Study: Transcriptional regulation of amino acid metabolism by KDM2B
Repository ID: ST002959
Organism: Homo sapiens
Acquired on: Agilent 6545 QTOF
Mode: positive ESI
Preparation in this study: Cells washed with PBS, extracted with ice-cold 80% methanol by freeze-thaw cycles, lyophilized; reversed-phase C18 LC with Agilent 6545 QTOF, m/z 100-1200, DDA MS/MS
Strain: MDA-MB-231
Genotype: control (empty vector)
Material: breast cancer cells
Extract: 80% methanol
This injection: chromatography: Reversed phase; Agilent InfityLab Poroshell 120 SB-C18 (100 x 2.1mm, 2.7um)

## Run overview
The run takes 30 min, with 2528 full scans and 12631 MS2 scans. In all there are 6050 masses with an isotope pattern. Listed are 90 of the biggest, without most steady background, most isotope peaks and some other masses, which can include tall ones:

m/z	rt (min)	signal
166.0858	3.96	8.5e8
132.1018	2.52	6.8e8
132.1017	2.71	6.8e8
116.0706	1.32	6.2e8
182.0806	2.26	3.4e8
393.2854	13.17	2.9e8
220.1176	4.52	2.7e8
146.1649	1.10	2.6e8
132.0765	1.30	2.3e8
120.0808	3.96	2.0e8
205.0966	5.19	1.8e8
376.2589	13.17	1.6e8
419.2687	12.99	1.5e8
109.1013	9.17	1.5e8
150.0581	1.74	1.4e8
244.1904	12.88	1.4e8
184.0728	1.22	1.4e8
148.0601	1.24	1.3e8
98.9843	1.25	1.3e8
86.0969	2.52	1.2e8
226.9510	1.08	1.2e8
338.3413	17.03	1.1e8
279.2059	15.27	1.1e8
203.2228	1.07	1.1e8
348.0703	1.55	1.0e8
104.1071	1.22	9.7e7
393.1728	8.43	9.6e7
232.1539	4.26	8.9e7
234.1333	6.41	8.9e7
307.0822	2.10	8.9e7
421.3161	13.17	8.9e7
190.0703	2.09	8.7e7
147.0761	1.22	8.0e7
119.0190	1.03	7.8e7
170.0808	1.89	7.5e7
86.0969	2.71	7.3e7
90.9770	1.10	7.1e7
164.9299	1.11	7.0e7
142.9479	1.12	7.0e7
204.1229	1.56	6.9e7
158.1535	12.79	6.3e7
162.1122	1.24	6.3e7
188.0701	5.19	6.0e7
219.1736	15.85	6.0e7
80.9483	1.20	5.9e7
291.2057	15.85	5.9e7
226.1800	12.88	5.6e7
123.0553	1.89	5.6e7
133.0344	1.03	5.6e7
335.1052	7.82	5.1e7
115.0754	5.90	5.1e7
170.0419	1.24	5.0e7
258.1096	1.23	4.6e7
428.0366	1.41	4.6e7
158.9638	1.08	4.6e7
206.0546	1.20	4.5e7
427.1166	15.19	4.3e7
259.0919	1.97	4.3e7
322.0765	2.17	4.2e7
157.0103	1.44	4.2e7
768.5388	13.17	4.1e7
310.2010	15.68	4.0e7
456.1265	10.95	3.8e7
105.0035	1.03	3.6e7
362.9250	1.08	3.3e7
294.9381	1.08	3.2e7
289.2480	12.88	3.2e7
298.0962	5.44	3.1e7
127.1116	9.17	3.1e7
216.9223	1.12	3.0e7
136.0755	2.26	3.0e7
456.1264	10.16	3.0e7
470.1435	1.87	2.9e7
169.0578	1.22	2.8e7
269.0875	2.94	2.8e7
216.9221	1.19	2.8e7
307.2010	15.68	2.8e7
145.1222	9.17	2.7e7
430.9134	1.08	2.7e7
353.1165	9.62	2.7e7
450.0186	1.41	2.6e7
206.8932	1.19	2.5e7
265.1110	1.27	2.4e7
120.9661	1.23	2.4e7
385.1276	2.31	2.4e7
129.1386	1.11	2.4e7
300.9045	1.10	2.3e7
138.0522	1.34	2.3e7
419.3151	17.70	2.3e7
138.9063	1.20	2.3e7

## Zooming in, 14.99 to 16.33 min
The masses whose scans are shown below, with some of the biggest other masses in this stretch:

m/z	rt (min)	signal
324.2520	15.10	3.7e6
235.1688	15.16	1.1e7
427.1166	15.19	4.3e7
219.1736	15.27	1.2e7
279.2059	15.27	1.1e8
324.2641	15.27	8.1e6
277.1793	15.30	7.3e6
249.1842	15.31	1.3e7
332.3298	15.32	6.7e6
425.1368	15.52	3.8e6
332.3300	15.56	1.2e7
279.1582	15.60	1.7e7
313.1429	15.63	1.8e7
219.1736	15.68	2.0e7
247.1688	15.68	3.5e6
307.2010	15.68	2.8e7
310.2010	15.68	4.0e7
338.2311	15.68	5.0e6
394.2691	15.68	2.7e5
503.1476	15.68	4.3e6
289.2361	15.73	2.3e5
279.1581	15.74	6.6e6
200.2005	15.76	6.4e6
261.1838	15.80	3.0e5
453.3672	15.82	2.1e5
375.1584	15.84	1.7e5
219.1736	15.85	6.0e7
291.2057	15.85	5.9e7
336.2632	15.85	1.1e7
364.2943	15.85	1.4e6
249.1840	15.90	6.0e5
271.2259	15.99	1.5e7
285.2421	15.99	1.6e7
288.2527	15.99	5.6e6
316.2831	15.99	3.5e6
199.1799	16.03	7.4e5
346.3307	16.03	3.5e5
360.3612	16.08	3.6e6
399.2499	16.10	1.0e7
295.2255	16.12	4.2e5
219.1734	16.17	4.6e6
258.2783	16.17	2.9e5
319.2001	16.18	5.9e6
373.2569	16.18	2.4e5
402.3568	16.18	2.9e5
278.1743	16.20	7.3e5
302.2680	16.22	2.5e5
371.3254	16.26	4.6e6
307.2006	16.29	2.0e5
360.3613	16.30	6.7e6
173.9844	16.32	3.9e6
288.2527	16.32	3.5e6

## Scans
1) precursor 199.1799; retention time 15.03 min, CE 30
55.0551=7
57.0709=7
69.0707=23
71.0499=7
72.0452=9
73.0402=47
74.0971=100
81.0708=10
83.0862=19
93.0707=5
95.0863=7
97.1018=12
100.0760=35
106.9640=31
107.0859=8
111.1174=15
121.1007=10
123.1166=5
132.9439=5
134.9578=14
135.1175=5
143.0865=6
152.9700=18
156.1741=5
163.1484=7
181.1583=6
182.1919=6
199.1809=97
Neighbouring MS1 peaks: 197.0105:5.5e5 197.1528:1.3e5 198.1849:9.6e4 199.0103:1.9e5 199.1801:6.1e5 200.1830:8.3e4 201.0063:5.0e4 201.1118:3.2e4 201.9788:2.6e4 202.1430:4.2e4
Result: Likely formula C11H22N2O ([M+H]+, ion C11H23N2O+). (p = 0.90).
Possible structures for C11H22N2O [M+H]+ (probability): 0.10 3-cyclohexyl-1,1-diethylurea, CCN(CC)C(=O)NC1CCCCC1; 0.90 something else
Annotated peaks: m/z 55.0551 C4H7+ (loss of C7H16N2O); m/z 57.0709 C4H9+ (loss of C7H14N2O); m/z 69.0707 C5H9+ (loss of C6H14N2O); m/z 71.0499 C4H7O+ (loss of C7H16N2); m/z 72.0452 C3H6NO+ (loss of C8H17N); m/z 73.0402 C2H5N2O+ (loss of C9H18); m/z 74.0971 C4H12N+ (loss of C7H11NO); m/z 81.0708 C6H9+ (loss of C5H14N2O); m/z 83.0862 C6H11+ (loss of C5H12N2O); m/z 93.0707 C7H9+; m/z 95.0863 C7H11+ (loss of C4H12N2O); m/z 97.1018 C7H13+ (loss of C4H10N2O); m/z 100.0760 C5H10NO+ (loss of C6H13N); m/z 107.0859 C8H11+; m/z 111.1174 C8H15+ (loss of C3H8N2O); m/z 121.1007 C9H13+; m/z 123.1166 C9H15+ (loss of C2H8N2O); m/z 135.1175 C10H15+; m/z 199.1809 precursor

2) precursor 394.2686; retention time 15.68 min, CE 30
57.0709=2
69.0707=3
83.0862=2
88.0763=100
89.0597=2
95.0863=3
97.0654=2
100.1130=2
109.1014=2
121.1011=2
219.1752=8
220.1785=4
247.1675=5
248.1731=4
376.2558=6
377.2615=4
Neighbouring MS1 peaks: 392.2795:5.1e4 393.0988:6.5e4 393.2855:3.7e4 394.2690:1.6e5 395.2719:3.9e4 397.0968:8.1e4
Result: Tentative composition C21H36N3O4+. (p = 0.51).
Annotated peaks: m/z 88.0763 C4H10NO+; m/z 219.1752 C15H23O+ (loss of C6H13N3O3)

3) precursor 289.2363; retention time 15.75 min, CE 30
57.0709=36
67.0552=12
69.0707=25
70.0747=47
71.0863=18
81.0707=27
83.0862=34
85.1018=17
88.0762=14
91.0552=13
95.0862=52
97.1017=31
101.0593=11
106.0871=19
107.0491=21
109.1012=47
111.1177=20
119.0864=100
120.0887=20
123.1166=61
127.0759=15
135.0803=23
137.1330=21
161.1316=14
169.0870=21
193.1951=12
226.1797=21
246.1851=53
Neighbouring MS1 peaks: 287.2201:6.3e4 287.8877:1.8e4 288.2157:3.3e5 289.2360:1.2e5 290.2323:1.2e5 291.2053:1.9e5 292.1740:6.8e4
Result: Likely formula C16H32O4 ([M+H]+, ion C16H33O4+). (p = 0.90).
Annotated peaks: m/z 57.0709 C4H9+; m/z 67.0552 C5H7+; m/z 69.0707 C5H9+; m/z 71.0863 C5H11+; m/z 81.0707 C6H9+; m/z 83.0862 C6H11+; m/z 85.1018 C6H13+; m/z 91.0552 C7H7+; m/z 95.0862 C7H11+; m/z 97.1017 C7H13+ (loss of C9H20O4); m/z 101.0593 C5H9O2+ (loss of C11H24O2); m/z 107.0491 C7H7O+; m/z 109.1012 C8H13+; m/z 111.1177 C8H15+ (loss of C8H18O4); m/z 119.0864 C9H11+; m/z 123.1166 C9H15+; m/z 127.0759 C7H11O2+; m/z 135.0803 C9H11O+; m/z 137.1330 C10H17+; m/z 193.1951 C14H25+

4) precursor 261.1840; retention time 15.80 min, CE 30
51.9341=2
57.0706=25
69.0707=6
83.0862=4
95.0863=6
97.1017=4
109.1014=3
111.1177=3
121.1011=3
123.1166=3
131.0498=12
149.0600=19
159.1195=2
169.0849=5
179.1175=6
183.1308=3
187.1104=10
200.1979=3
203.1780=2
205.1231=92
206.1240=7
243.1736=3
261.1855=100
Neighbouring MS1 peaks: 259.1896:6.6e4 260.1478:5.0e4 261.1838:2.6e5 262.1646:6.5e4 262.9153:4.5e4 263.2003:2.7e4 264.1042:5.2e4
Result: Likely formula C17H24O2 ([M+H]+, ion C17H25O2+). (p = 0.98).
Annotated peaks: m/z 57.0706 C4H9+; m/z 69.0707 C5H9+ (loss of C12H16O2); m/z 83.0862 C6H11+ (loss of C11H14O2); m/z 95.0863 C7H11+ (loss of C10H14O2); m/z 97.1017 C7H13+ (loss of C10H12O2); m/z 131.0498 C9H7O+ (loss of C8H18O); m/z 149.0600 C9H9O2+ (loss of C8H16); m/z 205.1231 C13H17O2+ (loss of C4H8); m/z 261.1855 precursor

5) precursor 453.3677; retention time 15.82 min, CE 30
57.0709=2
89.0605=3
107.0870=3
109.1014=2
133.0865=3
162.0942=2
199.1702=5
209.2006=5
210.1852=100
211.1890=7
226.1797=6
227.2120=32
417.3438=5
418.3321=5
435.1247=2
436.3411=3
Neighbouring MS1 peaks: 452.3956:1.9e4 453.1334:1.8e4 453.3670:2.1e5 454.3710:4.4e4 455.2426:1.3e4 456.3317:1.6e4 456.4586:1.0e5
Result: Tentative composition C26H49N2O4+. (p = 0.85).
Annotated peaks: m/z 199.1702 C12H23O2+; m/z 210.1852 C13H24NO+; m/z 227.2120 C13H27N2O+; m/z 418.3321 C26H44NO3+ (loss of H2O + NH3)

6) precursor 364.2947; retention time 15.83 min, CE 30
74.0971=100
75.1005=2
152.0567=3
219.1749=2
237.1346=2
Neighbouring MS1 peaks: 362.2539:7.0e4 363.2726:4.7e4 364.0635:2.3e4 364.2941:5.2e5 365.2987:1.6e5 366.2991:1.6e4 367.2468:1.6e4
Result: Level 4: C21H37N3O2 | [M+H]+.
Annotated peaks: m/z 74.0971 C4H12N+

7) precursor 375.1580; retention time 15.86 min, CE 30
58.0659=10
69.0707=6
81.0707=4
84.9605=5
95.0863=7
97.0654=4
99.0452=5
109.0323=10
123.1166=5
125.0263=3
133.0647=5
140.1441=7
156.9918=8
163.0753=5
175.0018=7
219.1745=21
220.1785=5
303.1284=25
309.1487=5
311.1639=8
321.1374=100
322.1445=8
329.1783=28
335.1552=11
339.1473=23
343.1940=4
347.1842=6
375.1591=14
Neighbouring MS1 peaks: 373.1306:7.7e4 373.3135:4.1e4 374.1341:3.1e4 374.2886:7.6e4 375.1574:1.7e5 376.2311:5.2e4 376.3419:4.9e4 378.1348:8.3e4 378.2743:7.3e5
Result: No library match. No confident formula. Fragments with one fitting formula: 140.1441 C9H18N+, 95.0863 C7H11+, 69.0707 C5H9+.

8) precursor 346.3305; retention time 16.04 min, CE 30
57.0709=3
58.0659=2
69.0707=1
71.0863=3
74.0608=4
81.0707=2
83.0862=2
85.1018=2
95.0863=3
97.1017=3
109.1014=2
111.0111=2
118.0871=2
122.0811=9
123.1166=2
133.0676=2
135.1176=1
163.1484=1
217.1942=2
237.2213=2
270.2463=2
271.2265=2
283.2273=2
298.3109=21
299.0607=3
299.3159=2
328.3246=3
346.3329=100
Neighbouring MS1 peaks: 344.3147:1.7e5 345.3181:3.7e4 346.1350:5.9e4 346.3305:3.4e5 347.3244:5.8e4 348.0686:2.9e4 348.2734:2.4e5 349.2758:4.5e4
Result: Ion formula C20H44NO3+; adduct and structure open. (p = 0.99).
Possible structures for C20H44NO3 [M]+ (probability): 0.10 CCCCCCCCCCCCCCCC[N+](O)(CCO)CCO (in silico); 0.90 something else
Annotated peaks: m/z 57.0709 C4H9+; m/z 58.0659 C3H8N+; m/z 69.0707 C5H9+; m/z 71.0863 C5H11+; m/z 74.0608 C3H8NO+; m/z 81.0707 C6H9+; m/z 83.0862 C6H11+; m/z 85.1018 C6H13+; m/z 95.0863 C7H11+; m/z 97.1017 C7H13+; m/z 109.1014 C8H13+; m/z 118.0871 C5H12NO2+; m/z 122.0811 C4H12NO3+; m/z 123.1166 C9H15+; m/z 135.1176 C10H15+; m/z 163.1484 C12H19+; m/z 298.3109 C19H40NO+ (loss of CH4O2); m/z 346.3329 precursor

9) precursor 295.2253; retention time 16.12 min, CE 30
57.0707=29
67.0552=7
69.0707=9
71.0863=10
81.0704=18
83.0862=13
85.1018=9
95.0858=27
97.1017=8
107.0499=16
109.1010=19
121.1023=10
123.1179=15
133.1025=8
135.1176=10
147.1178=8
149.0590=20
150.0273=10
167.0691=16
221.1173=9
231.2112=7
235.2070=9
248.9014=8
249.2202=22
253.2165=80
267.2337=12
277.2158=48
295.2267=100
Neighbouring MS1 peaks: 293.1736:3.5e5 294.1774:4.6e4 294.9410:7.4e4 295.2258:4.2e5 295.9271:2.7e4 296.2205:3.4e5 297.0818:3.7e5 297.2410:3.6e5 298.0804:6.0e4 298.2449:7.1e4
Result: Ion formula C18H31O3+; adduct and structure open. (p = 0.97).
Annotated peaks: m/z 57.0707 C4H9+; m/z 67.0552 C5H7+; m/z 69.0707 C5H9+; m/z 71.0863 C5H11+; m/z 81.0704 C6H9+; m/z 83.0862 C6H11+; m/z 85.1018 C6H13+; m/z 95.0858 C7H11+; m/z 97.1017 C7H13+ (loss of C11H18O3); m/z 107.0499 C7H7O+ (loss of C11H24O2); m/z 109.1010 C8H13+ (loss of C10H18O3); m/z 121.1023 C9H13+ (loss of C9H18O3); m/z 123.1179 C9H15+ (loss of C9H16O3); m/z 133.1025 C10H13+ (loss of C8H18O3); m/z 135.1176 C10H15+ (loss of C8H16O3); m/z 147.1178 C11H15+ (loss of C7H16O3); m/z 231.2112 C17H27+ (loss of CH2O2 + H2O); m/z 235.2070 C16H27O+ (loss of C2H4O2); m/z 253.2165 C16H29O2+ (loss of C2H2O); m/z 267.2337 C17H31O2+ (loss of CO); m/z 295.2267 precursor

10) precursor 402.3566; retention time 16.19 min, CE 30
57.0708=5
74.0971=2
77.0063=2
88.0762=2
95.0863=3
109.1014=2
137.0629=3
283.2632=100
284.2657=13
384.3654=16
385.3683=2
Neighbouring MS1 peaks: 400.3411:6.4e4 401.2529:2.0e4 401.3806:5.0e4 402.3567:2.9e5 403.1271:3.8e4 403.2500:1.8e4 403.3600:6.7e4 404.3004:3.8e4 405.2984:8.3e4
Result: Tentative composition C23H48NO4+. (p = 0.86).
Annotated peaks: m/z 57.0708 C4H9+; m/z 283.2632 C18H35O2+ (loss of C5H13NO2)

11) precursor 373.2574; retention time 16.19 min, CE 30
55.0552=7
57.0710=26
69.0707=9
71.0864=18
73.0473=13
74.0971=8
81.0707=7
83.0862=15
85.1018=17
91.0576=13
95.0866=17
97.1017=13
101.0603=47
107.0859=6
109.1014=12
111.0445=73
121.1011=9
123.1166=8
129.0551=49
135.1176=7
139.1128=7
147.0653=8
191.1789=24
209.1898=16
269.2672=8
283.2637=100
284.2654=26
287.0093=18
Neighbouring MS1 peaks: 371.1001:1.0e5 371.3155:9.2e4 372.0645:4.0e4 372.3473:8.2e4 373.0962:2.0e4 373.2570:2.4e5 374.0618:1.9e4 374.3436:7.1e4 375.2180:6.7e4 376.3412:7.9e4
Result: Likely formula C20H36O6 ([M+H]+, ion C20H37O6+). (p = 0.97).
Annotated peaks: m/z 55.0552 C4H7+; m/z 57.0710 C4H9+; m/z 69.0707 C5H9+; m/z 71.0864 C5H11+; m/z 81.0707 C6H9+; m/z 83.0862 C6H11+; m/z 85.1018 C6H13+; m/z 95.0866 C7H11+; m/z 97.1017 C7H13+; m/z 101.0603 C5H9O2+; m/z 107.0859 C8H11+; m/z 109.1014 C8H13+; m/z 111.0445 C6H7O2+; m/z 121.1011 C9H13+; m/z 123.1166 C9H15+; m/z 129.0551 C6H9O3+; m/z 135.1176 C10H15+; m/z 139.1128 C9H15O+; m/z 147.0653 C6H11O4+; m/z 209.1898 C14H25O+ (loss of C6H12O5); m/z 283.2637 C18H35O2+ (loss of C2H2O4)

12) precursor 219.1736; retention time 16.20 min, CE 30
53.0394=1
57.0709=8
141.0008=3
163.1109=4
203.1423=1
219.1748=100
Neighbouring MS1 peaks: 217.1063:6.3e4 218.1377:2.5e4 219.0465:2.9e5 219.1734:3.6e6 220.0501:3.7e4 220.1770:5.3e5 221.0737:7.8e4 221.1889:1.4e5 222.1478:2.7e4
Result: Likely formula C15H22O ([M+H]+, ion C15H23O+). This scan alone may not settle the call. (p = 0.88).
Possible structures (probability): 0.31 3,5-Di-tert-butylbenzaldehyde, CC(C)(C)c1cc(C=O)cc(C(C)(C)C)c1 as [M+H]+; 0.07 3,5-Di-tert-butyl-4-hydroxybenzyl alcohol, CC(C)(C)c1cc(CO)cc(C(C)(C)C)c1O as [M+H-H2O]+; 0.62 something else
Annotated peaks: m/z 53.0394 C4H5+ (loss of C11H18O); m/z 57.0709 C4H9+ (loss of C11H14O); m/z 219.1748 precursor

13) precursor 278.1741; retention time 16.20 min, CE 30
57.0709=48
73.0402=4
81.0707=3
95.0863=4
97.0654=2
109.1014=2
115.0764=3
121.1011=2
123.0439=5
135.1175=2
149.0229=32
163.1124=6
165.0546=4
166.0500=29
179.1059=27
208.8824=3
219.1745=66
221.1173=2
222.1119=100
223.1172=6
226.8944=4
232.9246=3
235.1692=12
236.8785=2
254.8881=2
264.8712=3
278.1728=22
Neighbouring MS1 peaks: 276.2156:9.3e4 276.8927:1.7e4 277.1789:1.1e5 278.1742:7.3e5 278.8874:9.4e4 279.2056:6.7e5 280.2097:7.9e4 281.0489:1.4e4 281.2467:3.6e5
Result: Tentative composition C16H24NO3+. (p = 0.59).
Annotated peaks: m/z 57.0709 C4H9+; m/z 123.0439 C7H7O2+ (loss of C9H17NO); m/z 149.0229 C8H5O3+ (loss of C8H19N); m/z 163.1124 C11H15O+ (loss of C5H9NO2); m/z 166.0500 C8H8NO3+ (loss of C8H16); m/z 219.1745 C15H23O+ (loss of CHNO2); m/z 235.1692 C15H23O2+ (loss of HNCO); m/z 278.1728 precursor

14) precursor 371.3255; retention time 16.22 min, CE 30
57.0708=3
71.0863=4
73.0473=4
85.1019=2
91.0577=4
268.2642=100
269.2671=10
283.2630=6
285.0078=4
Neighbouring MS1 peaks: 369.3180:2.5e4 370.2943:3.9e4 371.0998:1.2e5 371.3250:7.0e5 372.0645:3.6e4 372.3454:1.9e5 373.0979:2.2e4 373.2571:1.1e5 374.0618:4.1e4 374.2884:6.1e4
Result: Ion formula C21H43N2O3+; adduct and structure open. (p = 1.00).
Annotated peaks: m/z 268.2642 C17H34NO+ (loss of C4H9NO2); m/z 283.2630 C18H35O2+ (loss of C3H8N2O)

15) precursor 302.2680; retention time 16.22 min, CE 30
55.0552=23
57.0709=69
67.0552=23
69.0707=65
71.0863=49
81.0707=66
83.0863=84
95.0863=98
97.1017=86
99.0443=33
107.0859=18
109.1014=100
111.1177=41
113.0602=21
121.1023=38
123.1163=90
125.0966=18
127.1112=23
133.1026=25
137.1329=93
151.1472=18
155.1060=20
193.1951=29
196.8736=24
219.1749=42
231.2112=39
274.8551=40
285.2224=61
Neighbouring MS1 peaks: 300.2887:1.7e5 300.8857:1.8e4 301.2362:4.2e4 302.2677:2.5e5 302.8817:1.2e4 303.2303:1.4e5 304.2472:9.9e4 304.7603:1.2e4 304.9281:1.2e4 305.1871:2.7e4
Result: Likely formula C17H32O3 ([M+NH4]+, ion C17H36NO3+). (p = 0.90).
Annotated peaks: m/z 55.0552 C4H7+; m/z 57.0709 C4H9+; m/z 67.0552 C5H7+; m/z 69.0707 C5H9+; m/z 71.0863 C5H11+; m/z 81.0707 C6H9+; m/z 83.0863 C6H11+; m/z 95.0863 C7H11+; m/z 97.1017 C7H13+; m/z 99.0443 C5H7O2+; m/z 107.0859 C8H11+; m/z 109.1014 C8H13+; m/z 111.1177 C8H15+ (loss of C9H21NO3); m/z 113.0602 C6H9O2+; m/z 121.1023 C9H13+; m/z 123.1163 C9H15+; m/z 125.0966 C8H13O+; m/z 127.1112 C8H15O+ (loss of C9H21NO2); m/z 133.1026 C10H13+; m/z 137.1329 C10H17+; m/z 193.1951 C14H25+; m/z 231.2112 C17H27+

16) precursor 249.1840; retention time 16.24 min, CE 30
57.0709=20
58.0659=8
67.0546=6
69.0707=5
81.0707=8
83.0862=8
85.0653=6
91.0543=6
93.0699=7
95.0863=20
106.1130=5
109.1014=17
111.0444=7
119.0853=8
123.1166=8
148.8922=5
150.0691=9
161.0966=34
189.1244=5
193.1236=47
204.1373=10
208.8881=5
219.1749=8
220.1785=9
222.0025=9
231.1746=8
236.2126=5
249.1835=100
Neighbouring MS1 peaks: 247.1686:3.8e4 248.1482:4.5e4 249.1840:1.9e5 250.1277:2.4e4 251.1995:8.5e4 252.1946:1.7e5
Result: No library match. No confident formula. Mass differences fit H2O to 231.1746, CH2O to 219.1749, C4H8 to 193.1236. Fragments with one fitting formula: 111.0444 C6H7O2+, 109.1014 C8H13+, 95.0863 C7H11+, 93.0699 C7H9+, 91.0543 C7H7+, 85.0653 C5H9O+, 83.0862 C6H11+, 81.0707 C6H9+, 69.0707 C5H9+, 67.0546 C5H7+.

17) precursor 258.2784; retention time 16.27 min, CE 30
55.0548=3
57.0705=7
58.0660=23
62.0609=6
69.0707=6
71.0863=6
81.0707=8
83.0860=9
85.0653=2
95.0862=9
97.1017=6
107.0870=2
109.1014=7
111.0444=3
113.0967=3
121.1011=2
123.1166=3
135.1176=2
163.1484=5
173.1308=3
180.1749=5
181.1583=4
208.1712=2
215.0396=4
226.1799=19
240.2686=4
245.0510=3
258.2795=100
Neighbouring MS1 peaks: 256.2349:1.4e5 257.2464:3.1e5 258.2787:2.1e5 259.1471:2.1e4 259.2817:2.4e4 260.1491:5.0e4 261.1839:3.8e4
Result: Ion formula C16H36NO+; adduct and structure open. (p = 0.93).
Annotated peaks: m/z 55.0548 C4H7+; m/z 57.0705 C4H9+; m/z 58.0660 C3H8N+; m/z 62.0609 C2H8NO+ (loss of C14H28); m/z 69.0707 C5H9+; m/z 71.0863 C5H11+ (loss of C11H25NO); m/z 81.0707 C6H9+; m/z 83.0860 C6H11+; m/z 85.0653 C5H9O+; m/z 95.0862 C7H11+; m/z 97.1017 C7H13+; m/z 109.1014 C8H13+; m/z 113.0967 C7H13O+; m/z 123.1166 C9H15+; m/z 240.2686 C16H34N+ (loss of H2O); m/z 258.2795 precursor

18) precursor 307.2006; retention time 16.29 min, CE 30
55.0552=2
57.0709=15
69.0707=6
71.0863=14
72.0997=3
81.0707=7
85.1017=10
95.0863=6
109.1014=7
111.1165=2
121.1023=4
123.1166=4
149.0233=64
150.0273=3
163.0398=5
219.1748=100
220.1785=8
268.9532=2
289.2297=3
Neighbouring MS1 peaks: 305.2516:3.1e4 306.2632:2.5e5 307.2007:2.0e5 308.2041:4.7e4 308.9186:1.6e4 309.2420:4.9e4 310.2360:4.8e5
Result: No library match. Candidate ion formulas, none certain: C17H27N2O3+, score 0.78. The first would be C17H26N2O3 as [M+H]+. If C17H27N2O3+: peaks explained: 219.1748 C15H23O+, 163.0398 C9H7O3+, 149.0233 C8H5O3+, 123.1166 C9H15+, 121.1023 C9H13+, 109.1014 C8H13+, 95.0863 C7H11+, 85.1017 C6H13+, 81.0707 C6H9+, 71.0863 C5H11+, 69.0707 C5H9+, 57.0709 C4H9+.

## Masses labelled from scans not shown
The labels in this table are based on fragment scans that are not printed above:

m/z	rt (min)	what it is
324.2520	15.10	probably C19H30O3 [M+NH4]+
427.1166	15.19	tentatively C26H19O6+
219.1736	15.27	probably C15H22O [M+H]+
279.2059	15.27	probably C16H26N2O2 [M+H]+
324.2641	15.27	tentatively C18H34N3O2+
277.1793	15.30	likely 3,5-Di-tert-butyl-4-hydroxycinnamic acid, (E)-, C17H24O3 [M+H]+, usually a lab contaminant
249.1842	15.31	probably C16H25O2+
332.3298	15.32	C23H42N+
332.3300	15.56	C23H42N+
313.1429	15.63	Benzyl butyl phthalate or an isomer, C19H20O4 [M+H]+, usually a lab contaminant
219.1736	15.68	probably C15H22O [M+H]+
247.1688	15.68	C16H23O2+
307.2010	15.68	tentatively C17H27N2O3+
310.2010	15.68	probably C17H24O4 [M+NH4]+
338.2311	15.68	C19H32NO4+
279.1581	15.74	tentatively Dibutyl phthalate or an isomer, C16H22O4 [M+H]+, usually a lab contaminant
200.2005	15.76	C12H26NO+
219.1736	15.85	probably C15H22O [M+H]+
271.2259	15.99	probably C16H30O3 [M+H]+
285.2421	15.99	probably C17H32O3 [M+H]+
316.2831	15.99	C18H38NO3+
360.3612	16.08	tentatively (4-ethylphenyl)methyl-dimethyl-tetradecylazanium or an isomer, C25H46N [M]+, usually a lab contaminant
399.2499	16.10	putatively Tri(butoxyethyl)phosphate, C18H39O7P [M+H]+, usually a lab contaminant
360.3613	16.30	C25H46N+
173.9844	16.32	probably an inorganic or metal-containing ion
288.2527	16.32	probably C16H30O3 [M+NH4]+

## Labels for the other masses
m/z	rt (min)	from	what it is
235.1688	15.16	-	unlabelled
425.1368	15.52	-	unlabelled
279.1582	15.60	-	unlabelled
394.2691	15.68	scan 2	tentatively C21H36N3O4+
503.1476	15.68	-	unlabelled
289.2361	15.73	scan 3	probably C16H32O4 [M+H]+
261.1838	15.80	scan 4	probably C17H24O2 [M+H]+
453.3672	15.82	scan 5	tentatively C26H49N2O4+
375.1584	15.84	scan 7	unlabelled
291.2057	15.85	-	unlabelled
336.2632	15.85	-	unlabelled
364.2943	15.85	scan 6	probably C21H37N3O2 [M+H]+
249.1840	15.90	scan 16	unlabelled
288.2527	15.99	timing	probably [M+NH4]+ of the molecule that gives 271.2259 (C16H30O3)
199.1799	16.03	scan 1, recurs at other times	probably C11H22N2O [M+H]+ (perhaps background, or a peak's tail)
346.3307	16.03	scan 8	C20H44NO3+
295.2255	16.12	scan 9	C18H31O3+
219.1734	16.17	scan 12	probably C15H22O [M+H]+
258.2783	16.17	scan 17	C16H36NO+
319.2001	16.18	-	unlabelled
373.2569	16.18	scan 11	probably C20H36O6 [M+H]+
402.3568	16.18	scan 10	tentatively C23H48NO4+
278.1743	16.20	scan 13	tentatively C16H24NO3+
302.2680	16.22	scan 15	probably C17H32O3 [M+NH4]+
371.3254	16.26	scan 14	C21H43N2O3+
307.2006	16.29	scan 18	unlabelled

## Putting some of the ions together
- At 15.99 min, 2 masses probably come from one molecule, C16H30O3: 271.2259 [M+H]+ and 288.2527 [M+NH4]+.